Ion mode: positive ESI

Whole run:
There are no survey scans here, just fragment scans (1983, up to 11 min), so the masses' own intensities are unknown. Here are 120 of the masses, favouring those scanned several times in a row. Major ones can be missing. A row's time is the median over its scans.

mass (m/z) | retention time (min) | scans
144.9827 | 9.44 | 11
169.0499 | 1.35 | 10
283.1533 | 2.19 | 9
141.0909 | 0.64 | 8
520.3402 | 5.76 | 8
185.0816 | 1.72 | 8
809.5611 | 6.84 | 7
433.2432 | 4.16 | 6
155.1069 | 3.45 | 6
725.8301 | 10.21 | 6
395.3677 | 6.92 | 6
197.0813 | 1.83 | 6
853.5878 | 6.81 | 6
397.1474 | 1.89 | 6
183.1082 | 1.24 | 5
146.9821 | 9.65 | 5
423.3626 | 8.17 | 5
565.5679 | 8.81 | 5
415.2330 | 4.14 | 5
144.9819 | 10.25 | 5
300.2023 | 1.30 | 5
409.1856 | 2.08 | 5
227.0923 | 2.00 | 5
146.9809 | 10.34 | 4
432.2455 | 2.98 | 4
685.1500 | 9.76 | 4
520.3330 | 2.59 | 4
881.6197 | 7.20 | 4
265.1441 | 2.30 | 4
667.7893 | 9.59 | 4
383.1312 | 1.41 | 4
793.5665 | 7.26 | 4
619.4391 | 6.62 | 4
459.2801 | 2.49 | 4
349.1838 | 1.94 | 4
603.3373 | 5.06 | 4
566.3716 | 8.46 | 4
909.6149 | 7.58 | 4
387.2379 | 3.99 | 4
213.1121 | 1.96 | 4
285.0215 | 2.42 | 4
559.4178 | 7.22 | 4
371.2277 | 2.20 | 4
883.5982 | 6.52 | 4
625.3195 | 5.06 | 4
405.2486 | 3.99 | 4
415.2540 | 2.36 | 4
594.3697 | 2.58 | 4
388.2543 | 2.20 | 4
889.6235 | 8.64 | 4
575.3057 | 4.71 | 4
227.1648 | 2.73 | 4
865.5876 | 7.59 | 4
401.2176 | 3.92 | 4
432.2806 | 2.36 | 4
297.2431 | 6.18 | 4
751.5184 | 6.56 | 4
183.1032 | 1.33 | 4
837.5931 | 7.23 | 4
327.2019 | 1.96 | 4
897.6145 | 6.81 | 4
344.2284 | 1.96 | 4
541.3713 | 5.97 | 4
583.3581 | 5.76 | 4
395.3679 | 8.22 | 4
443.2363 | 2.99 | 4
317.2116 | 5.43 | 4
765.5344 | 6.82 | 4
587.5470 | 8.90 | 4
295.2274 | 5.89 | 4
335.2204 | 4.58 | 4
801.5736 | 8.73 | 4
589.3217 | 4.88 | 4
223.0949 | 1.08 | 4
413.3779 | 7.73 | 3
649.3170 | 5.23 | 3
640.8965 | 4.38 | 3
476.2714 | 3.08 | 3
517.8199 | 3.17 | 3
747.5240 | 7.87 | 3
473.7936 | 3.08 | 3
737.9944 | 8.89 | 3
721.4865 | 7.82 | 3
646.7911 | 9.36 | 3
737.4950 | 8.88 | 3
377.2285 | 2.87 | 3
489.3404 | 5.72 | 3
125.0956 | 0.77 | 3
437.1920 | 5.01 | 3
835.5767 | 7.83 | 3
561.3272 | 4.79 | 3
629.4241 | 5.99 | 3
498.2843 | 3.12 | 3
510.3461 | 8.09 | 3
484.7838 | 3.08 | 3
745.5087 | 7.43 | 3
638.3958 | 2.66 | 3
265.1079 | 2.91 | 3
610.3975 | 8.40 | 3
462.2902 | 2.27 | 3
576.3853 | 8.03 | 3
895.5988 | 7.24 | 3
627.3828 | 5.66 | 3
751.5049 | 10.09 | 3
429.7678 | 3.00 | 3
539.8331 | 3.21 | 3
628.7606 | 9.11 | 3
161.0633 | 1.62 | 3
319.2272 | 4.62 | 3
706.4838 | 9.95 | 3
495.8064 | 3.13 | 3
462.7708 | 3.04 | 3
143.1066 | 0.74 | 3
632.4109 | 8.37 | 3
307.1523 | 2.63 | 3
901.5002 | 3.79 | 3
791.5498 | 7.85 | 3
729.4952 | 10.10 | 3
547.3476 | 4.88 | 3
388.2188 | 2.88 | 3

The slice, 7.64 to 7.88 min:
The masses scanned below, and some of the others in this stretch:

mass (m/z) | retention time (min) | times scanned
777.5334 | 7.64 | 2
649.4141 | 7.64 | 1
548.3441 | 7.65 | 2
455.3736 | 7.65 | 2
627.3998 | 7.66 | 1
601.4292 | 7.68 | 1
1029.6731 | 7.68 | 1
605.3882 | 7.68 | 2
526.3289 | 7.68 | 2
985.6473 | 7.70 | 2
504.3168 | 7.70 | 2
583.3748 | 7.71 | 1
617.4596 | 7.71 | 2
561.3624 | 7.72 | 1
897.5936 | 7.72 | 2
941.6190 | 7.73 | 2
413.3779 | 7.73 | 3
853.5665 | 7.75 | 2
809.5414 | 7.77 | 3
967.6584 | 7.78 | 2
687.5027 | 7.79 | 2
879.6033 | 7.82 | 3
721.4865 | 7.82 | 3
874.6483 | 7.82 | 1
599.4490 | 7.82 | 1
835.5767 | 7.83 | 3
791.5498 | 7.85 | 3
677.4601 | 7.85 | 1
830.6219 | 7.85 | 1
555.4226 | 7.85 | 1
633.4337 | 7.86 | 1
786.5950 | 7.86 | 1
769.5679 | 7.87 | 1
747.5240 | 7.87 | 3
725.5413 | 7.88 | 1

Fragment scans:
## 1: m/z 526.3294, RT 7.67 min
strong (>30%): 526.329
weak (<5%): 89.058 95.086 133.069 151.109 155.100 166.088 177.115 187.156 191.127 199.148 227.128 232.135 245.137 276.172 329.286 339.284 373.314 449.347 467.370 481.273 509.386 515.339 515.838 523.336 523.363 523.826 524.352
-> Low-mass fragments fit 95.086 C7H11+. No confident formula. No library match.

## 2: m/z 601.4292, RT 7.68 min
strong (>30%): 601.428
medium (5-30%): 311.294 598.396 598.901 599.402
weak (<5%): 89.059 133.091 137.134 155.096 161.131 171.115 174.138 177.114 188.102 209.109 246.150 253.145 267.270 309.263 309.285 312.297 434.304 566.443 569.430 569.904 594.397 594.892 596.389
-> Low-mass fragments fit 161.131 C12H17+, 89.059 C4H9O2+. No confident formula. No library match.

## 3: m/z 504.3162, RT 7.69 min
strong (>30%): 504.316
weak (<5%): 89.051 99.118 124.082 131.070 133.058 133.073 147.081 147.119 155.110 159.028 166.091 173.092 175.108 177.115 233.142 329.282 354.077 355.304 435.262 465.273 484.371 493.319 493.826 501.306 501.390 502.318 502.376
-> Ion formula probably C25H46NO9+. This scan alone may not settle the call.

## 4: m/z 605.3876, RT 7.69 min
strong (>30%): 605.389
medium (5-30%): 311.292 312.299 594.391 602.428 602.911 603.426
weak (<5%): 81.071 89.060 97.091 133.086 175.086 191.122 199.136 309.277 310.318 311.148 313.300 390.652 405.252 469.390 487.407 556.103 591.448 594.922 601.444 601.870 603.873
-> Low-mass fragments fit 133.086 C6H13O3+, 89.060 C4H9O2+. No confident formula. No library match.

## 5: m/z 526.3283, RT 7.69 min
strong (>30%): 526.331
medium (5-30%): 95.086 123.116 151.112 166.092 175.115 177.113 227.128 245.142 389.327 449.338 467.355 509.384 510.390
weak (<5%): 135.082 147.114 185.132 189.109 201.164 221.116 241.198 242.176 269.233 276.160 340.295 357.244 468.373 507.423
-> Low-mass fragments fit 151.112 C10H15O+, 123.116 C9H15+, 95.086 C7H11+. No confident formula. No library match.

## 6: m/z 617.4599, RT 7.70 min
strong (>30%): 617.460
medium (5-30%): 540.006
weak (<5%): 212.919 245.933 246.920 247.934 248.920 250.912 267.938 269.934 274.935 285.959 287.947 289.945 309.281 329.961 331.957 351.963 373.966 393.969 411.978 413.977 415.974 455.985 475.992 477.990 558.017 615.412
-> Ion formula probably C32H66NaO9+. Another ion of the same compound would help confirm this.

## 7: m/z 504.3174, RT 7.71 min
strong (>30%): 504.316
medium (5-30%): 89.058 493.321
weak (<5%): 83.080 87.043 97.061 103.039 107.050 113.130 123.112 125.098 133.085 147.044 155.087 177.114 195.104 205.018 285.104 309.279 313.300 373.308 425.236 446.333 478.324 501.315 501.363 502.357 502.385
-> Ion formula probably C25H46NO9+.

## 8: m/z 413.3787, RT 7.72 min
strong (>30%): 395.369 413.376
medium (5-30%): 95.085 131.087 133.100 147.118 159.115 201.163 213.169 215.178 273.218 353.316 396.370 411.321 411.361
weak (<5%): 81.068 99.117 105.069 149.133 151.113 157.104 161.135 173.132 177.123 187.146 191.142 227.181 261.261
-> Ion formula probably C29H49O+.

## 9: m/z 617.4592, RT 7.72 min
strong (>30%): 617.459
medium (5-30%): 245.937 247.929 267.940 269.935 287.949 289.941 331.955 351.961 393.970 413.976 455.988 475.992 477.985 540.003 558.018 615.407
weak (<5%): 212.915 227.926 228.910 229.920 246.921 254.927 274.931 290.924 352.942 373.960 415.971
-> The ion is C32H66NaO9+. Another ion of the same compound would help confirm this.

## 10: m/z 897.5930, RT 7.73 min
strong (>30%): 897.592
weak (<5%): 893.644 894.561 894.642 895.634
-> Ion formula probably C44H90KO15+. Another ion of the same compound would help confirm this.

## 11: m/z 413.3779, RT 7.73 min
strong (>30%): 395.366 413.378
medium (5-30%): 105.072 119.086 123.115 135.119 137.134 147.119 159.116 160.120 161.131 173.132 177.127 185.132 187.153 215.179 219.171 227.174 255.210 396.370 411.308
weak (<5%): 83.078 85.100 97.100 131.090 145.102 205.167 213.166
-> The ion is C29H49O+. This scan alone may not settle the call. Estimated probability 0.97.
Fragment ions:
  119.086: C9H11+
  145.102: C11H13+
  159.116: C12H15+
  161.131: C12H17+
  173.132: C13H17+
  177.127: C12H17O+
  185.132: C14H17+
  215.179: C16H23+
  255.210: C19H27+
  395.366: C29H47+
  413.378: C29H49O+ precursor

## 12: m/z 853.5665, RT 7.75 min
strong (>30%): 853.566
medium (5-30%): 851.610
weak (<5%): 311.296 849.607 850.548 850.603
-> Ion formula probably C42H86KO14+. Another ion of the same compound would help confirm this.

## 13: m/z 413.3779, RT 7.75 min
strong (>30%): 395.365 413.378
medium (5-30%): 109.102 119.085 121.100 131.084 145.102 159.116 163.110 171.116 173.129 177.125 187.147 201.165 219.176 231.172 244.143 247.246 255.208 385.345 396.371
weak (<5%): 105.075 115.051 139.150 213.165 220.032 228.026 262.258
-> The ion is C29H49O+. Estimated probability 1.00. Class: Steroids and steroid derivatives.
Structure candidates for C29H48O [M+H]+, most likely first:
  C=CCC(C)CCCC(C)C1CCC2C3=C(CCC21C)C1(C)CCC(O)CC1CC3 0.13
  CC(C)CCCC(C)C1C(O)CC2C3=C(CCC21C)C1(C)CCCC(C)(C)C1=CC3 0.06
  CC(C)CCCC(C)C1CCC2C3=CC=C4CCC(O)CCC4(C)C(CCC21C)C3 0.06
  something else 0.75
Fragment ions:
  109.102: C8H13+
  119.085: C9H11+
  121.100: C9H13+
  159.116: C12H15+
  171.116: C13H15+
  385.345: C27H45O+
  395.365: C29H47+
  413.378: C29H49O+ precursor

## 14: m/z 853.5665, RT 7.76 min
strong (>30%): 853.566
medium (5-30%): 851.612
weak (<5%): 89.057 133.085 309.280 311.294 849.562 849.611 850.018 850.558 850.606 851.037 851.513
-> Ion formula probably C42H86KO14+. Another ion of the same compound would help confirm this.

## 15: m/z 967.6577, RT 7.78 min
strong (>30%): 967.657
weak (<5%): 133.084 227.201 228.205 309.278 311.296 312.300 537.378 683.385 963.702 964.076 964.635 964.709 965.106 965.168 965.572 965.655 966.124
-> Ion formula probably C48H96NaO17+. Another ion of the same compound would help confirm this.

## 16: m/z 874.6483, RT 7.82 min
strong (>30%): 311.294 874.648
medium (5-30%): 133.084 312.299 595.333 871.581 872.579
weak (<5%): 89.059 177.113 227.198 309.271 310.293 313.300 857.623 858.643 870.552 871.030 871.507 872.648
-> Likely formula C44H88O15 ([M+NH4]+, ion C44H92NO15+). This scan alone may not settle the call. Estimated probability 0.83.
Structure candidates for C44H88O15 [M+NH4]+, most likely first:
  CCCCCCCCCCCCCCCCCC(=O)OCCOCCOCCOCCOCCOCCOCCOCCOCCOCCOCCOCCOCCO (in silico) 0.17
  something else 0.83
Fragment ions:
  89.059: C4H9O2+
  311.294: C20H39O2+
  874.648: C44H92NO15+ precursor

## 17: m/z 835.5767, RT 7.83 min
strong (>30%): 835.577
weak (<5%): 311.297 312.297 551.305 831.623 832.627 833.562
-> Ion formula probably C42H84NaO14+. Another ion of the same compound would help confirm this.

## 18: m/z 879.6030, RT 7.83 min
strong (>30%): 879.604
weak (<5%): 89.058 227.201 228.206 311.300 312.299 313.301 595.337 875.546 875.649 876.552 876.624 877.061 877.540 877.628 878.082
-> Comes out with scan 16, and together they fit one molecule, C44H88O15, as [M+NH4]+ there and [M+Na]+ here. So this ion is probably C44H88NaO15+.

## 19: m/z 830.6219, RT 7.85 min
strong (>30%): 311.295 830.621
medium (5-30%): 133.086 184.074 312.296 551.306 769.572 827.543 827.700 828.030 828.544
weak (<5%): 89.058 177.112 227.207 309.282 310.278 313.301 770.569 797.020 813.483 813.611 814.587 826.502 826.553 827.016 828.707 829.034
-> [M+NH4]+ of C42H84O14; a weak lead is CCCCCCCCCCCCCCCCCC(=O)OCCOCCOCCOCCOCCOCCOCCOCCOCCOCCOCCOCCO or something close to it. This scan alone may not settle the call. Estimated probability 0.67.
Fragment ions:
  133.086: C6H13O3+
  177.112: C8H17O4+
  311.295: C20H39O2+
  830.621: C42H88NO14+ precursor

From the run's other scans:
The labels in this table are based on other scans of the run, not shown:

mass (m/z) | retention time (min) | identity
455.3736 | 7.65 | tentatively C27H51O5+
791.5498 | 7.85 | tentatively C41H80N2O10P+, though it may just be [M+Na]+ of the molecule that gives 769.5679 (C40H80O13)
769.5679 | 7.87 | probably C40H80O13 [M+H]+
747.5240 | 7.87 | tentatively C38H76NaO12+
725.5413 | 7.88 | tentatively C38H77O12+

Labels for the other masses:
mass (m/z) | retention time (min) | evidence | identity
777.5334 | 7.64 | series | probably a PEG-type polymer or detergent, one of a series with steps of C2H4O
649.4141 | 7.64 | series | probably a PEG-type polymer or detergent, one of a series with steps of C2H4O
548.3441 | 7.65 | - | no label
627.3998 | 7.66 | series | probably a PEG-type polymer or detergent, one of a series with steps of C2H4O
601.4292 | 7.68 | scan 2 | no label
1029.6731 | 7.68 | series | probably a PEG-type polymer or detergent, one of a series with steps of C2H4O
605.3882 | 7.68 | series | probably a PEG-type polymer or detergent, one of a series with steps of C2H4O
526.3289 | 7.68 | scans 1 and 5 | no label
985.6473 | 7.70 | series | probably a PEG-type polymer or detergent, one of a series with steps of C2H4O
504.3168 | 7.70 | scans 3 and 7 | tentatively C25H46NO9+
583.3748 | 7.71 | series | probably a PEG-type polymer or detergent, one of a series with steps of C2H4O
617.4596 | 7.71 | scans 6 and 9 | tentatively C32H66NaO9+
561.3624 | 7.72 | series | probably a PEG-type polymer or detergent, one of a series with steps of C2H4O
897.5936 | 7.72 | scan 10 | tentatively C44H90KO15+, in a PEG-type series, so probably a contaminant
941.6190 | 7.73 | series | probably a PEG-type polymer or detergent, one of a series with steps of C2H4O
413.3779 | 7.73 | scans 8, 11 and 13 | tentatively C29H49O+
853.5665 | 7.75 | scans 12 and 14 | tentatively C42H86KO14+, in a PEG-type series, so probably a contaminant
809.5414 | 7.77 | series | probably a PEG-type polymer or detergent, one of a series with steps of C2H4O
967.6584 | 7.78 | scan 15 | tentatively C48H96NaO17+
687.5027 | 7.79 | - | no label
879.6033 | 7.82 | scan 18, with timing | probably [M+Na]+ of the molecule that gives 874.6483 (C44H88O15)
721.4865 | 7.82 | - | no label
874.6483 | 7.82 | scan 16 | probably C44H88O15 [M+NH4]+
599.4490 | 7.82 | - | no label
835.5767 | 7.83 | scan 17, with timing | probably [M+Na]+ of the molecule that gives 830.6219 (C42H84O14), usually a lab contaminant
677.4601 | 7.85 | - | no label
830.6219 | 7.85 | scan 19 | tentatively CCCCCCCCCCCCCCCCCC(=O)OCCOCCOCCOCCOCCOCCOCCOCCOCCOCCOCCOCCO or an isomer, C42H84O14 [M+NH4]+, usually a lab contaminant
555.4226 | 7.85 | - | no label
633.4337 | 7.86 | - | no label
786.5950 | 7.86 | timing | probably [M+NH4]+ of the molecule that gives 769.5679 (C40H80O13)

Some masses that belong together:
- At 7.82 min, 2 masses probably come from one molecule, C44H88O15: 874.6483 [M+NH4]+ and 879.6033 [M+Na]+.
- At 7.85 min, 2 masses probably come from one molecule, tentatively CCCCCCCCCCCCCCCCCC(=O)OCCOCCOCCOCCOCCOCCOCCOCCOCCOCCOCCOCCO or an isomer (C42H84O14), usually a lab contaminant: 830.6219 [M+NH4]+ and 835.5767 [M+Na]+.
- At 7.87 min, 2 masses probably come from one molecule, C40H80O13: 769.5679 [M+H]+ and 786.5950 [M+NH4]+.